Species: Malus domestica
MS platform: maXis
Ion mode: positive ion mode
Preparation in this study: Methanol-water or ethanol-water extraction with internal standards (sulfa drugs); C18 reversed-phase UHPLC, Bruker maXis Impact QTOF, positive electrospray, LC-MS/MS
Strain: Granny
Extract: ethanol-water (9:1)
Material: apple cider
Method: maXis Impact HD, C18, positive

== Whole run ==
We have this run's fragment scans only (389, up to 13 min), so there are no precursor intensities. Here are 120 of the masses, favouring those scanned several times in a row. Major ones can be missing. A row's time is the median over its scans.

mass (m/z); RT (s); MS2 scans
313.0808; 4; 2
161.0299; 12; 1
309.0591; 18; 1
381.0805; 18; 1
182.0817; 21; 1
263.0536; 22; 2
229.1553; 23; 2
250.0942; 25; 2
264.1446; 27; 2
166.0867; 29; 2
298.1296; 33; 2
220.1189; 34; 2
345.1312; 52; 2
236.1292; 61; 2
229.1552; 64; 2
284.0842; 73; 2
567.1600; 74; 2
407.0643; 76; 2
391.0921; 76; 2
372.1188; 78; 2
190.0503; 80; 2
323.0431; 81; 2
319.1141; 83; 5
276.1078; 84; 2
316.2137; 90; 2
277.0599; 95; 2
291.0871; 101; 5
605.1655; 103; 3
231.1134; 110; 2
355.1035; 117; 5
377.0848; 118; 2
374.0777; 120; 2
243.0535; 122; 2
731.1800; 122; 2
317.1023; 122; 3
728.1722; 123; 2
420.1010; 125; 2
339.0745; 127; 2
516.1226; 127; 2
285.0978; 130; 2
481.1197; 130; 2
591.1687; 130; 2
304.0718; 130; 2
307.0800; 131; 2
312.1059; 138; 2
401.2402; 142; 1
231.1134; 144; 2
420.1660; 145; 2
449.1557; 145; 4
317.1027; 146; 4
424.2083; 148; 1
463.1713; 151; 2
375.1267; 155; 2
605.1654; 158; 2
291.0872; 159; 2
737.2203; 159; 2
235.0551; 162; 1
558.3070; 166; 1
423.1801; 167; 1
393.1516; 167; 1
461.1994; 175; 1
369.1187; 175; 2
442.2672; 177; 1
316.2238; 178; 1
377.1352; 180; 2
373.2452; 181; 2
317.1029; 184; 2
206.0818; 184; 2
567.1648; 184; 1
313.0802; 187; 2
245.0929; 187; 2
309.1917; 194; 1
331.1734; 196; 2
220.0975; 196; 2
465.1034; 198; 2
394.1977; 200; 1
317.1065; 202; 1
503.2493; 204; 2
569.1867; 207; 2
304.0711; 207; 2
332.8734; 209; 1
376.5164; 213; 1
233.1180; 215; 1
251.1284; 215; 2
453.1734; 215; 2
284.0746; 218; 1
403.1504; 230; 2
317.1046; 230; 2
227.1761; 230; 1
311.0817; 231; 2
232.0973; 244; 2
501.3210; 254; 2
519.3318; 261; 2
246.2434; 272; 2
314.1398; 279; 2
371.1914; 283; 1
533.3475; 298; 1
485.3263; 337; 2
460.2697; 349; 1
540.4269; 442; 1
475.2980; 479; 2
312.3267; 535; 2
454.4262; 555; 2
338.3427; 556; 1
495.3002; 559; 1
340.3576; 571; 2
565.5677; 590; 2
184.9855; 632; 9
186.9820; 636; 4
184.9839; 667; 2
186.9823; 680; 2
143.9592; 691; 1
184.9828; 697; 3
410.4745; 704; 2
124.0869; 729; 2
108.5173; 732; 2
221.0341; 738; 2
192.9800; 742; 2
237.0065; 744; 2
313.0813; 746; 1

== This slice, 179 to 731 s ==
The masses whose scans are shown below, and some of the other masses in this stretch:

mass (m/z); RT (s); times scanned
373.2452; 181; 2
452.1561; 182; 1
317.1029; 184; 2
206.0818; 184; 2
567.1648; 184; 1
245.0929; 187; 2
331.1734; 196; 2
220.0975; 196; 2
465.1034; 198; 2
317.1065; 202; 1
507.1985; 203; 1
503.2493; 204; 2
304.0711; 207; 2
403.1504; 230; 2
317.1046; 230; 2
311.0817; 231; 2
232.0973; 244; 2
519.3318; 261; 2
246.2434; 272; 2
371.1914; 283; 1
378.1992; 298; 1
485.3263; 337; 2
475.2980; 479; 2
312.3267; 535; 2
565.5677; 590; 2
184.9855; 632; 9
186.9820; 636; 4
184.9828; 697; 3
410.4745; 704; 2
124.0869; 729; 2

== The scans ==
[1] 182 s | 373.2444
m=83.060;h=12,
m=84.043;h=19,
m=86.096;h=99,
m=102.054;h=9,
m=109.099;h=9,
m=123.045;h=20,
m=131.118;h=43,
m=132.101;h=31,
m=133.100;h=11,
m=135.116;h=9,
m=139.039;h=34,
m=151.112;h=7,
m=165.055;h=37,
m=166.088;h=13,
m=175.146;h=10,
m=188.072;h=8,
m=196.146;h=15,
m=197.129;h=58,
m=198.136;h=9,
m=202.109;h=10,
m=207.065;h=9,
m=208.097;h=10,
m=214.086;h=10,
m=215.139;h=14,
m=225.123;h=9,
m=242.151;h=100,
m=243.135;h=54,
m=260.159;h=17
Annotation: C17H33N4O5+; most likely C17H32N4O5 as [M+H]+. No structure assigned. Estimated probability 0.96.
Annotated peaks: 83.060: C4H7N2+; 86.096: C5H12N+; 102.054: C4H8NO2+; 123.045: C7H7O2+; 131.118: C6H15N2O+; 133.100: C10H13+; 135.116: C10H15+; 139.039: C7H7O3+; 151.112: C10H15O+; 165.055: C9H9O3+; 215.139: C10H19N2O3+; 225.123: C11H17N2O3+

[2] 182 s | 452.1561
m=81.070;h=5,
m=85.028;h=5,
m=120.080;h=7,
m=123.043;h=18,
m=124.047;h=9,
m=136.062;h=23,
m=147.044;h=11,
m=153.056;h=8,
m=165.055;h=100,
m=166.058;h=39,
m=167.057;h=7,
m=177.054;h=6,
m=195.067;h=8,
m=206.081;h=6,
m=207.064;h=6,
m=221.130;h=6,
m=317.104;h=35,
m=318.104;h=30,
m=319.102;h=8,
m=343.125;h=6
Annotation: By mass alone: 120.080 C8H10N+, 81.070 C6H9+. No confident formula. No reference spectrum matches.

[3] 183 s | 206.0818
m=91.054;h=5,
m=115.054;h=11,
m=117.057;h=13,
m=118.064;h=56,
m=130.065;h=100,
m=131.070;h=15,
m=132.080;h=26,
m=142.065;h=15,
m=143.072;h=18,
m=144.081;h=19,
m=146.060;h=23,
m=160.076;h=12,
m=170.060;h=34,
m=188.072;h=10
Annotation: Putatively Indolelactic acid (C11H11NO3, [M+H]+): O=C(O)C(O)Cc1c[nH]c2ccccc12.
Annotated peaks: 91.054: C7H7+; 115.054: C9H7+ (loss of C2H5NO3); 117.057: C8H7N+•; 118.064: C8H8N+ from *c1c[nH]c2ccccc12; 130.065: C9H8N+ indolylmethyl (quinolinium); 132.080: C9H10N+ from *Cc1c[nH]c2ccccc12; 142.065: C10H8N+ (loss of CH2O2 + H2O); 143.072: C10H9N+•; 144.081: C10H10N+ (loss of CH2O3); 146.060: C9H8NO+ (loss of C2H4O2); 160.076: C10H10NO+ (loss of CH2O2); 170.060: C11H8NO+ (loss of 2 H2O)

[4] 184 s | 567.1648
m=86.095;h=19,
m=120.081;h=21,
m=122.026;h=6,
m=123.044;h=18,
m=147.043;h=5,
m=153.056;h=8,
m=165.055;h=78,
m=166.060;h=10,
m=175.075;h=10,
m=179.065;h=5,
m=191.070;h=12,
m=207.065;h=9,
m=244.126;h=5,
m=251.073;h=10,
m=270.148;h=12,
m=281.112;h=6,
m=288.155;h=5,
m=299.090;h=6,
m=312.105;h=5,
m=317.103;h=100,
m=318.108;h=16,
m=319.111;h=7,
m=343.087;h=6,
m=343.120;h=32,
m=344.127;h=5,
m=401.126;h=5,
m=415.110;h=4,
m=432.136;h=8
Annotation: By mass alone: 123.044 C7H7O2+, 120.081 C8H10N+. No confident formula. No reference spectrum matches.

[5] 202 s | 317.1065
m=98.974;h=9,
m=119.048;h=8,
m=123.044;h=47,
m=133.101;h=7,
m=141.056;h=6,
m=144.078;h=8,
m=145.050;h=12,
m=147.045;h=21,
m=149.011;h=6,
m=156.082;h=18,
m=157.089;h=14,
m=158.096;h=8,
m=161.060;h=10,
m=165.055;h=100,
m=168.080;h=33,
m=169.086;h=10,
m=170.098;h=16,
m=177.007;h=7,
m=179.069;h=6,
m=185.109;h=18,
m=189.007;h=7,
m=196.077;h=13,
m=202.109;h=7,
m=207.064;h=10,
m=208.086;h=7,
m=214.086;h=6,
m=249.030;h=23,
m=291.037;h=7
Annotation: Reads as calcium adduct ion (CaC11H22N4O2Cl+). Estimated probability 0.52.

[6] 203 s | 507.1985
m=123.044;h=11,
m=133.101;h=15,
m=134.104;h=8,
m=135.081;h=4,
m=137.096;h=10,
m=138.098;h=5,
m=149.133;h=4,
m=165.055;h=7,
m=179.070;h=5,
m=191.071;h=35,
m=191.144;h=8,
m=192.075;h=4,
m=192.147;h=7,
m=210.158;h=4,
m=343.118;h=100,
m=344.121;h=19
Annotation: By mass alone: 137.096 C9H13O+, 133.101 C10H13+, 123.044 C7H7O2+. No confident formula. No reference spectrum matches.

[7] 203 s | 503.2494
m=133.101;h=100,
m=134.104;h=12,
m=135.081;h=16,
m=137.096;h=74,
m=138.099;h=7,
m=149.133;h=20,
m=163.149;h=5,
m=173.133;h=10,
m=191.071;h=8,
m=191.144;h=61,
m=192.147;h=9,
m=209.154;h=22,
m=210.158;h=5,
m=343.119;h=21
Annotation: C24H39O11+; most likely C24H38O11 as [M+H]+. No structure assigned. Estimated probability 0.98.
Annotated peaks: 133.101: C10H13+; 135.081: C9H11O+; 137.096: C9H13O+; 149.133: C11H17+; 163.149: C12H19+; 173.133: C13H17+; 191.144: C13H19O+

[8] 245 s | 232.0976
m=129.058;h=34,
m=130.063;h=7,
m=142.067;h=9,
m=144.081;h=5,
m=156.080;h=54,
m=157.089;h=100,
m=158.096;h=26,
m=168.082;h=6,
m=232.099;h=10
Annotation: C13H14NO3+; most likely C13H13NO3 as [M+H]+. No structure assigned. Estimated probability 0.99.
Annotated peaks: 129.058: C9H7N+•; 144.081: C10H10N+ (loss of C3H4O3); 156.080: C11H10N+ (loss of C2H4O3); 157.089: C11H11N+•; 158.096: C11H12N+ (loss of C2H2O3); 232.099: C13H14NO3+ (precursor)

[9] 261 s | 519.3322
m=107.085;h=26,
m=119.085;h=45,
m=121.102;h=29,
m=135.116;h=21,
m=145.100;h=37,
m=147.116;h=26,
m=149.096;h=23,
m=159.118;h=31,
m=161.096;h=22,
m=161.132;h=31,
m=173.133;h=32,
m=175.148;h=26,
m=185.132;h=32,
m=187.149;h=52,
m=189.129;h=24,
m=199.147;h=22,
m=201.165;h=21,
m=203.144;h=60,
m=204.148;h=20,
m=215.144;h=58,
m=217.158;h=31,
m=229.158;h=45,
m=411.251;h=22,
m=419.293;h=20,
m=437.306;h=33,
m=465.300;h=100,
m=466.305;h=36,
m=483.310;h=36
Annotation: C30H47O7+; most likely C30H46O7 as [M+H]+. No structure assigned. Estimated probability 0.97.
Annotated peaks: 107.085: C8H11+; 119.085: C9H11+; 121.102: C9H13+; 135.116: C10H15+; 145.100: C11H13+; 147.116: C11H15+; 149.096: C10H13O+; 161.096: C11H13O+; 161.132: C12H17+; 173.133: C13H17+; 175.148: C13H19+; 185.132: C14H17+; 199.147: C15H19+; 217.158: C15H21O+; 229.158: C16H21O+; 419.293: C29H39O2+; 465.300: C30H41O4+ (loss of 3 H2O); 483.310: C30H43O5+ (loss of 2 H2O)

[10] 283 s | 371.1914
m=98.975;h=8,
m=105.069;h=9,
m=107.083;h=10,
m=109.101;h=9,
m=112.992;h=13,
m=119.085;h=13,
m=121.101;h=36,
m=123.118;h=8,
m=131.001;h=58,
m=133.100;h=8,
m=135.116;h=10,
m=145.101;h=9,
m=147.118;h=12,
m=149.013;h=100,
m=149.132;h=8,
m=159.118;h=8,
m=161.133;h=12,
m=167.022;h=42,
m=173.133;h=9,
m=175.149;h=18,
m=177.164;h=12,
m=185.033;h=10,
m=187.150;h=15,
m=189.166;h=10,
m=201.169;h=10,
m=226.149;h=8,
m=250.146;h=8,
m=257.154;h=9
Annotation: By mass alone: 149.132 C11H17+, 145.101 C11H13+, 121.101 C9H13+, 109.101 C8H13+. No confident formula. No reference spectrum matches.

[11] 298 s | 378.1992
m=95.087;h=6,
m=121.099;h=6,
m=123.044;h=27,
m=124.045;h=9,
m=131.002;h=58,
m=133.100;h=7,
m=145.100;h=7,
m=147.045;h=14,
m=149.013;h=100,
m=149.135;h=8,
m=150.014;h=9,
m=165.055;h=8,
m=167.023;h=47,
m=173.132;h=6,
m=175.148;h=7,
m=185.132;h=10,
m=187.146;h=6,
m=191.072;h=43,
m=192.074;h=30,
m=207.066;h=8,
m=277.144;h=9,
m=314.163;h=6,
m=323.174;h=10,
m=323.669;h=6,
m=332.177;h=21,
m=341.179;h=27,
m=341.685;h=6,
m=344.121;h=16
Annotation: By mass alone: 173.132 C13H17+, 123.044 C7H7O2+. No confident formula. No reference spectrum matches.

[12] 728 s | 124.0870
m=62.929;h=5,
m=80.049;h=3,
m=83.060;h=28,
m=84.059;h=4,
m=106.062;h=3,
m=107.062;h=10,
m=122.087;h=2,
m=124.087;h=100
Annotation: The ion is C6H10N3+. Estimated probability 1.00.
Annotated peaks: 80.049: C5H6N+ (loss of CH4N2); 83.060: C4H7N2+ (loss of C2H3N); 124.087: C6H10N3+ (precursor)

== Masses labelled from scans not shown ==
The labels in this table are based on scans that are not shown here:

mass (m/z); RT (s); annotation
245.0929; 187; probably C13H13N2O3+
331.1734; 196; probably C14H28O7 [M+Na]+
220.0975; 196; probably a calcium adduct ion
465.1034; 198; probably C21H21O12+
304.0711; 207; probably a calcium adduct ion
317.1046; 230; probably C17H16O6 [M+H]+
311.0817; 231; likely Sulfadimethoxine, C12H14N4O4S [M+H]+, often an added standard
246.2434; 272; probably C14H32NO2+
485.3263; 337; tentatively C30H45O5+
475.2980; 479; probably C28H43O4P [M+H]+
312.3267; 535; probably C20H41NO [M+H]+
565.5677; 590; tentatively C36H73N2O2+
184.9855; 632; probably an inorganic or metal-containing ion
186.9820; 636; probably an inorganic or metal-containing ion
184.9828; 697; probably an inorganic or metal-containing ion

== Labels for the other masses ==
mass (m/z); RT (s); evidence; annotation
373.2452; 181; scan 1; probably C17H32N4O5 [M+H]+
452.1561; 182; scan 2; not assigned
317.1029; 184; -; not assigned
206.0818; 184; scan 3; putatively Indolelactic acid, C11H11NO3 [M+H]+
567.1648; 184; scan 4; not assigned
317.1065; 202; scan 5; probably a calcium adduct ion
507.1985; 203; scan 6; not assigned
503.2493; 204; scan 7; probably C24H38O11 [M+H]+
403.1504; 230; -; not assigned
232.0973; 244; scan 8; probably C13H13NO3 [M+H]+
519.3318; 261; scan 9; probably C30H46O7 [M+H]+
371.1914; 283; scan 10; not assigned
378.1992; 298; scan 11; not assigned
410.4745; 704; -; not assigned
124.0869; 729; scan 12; C6H10N3+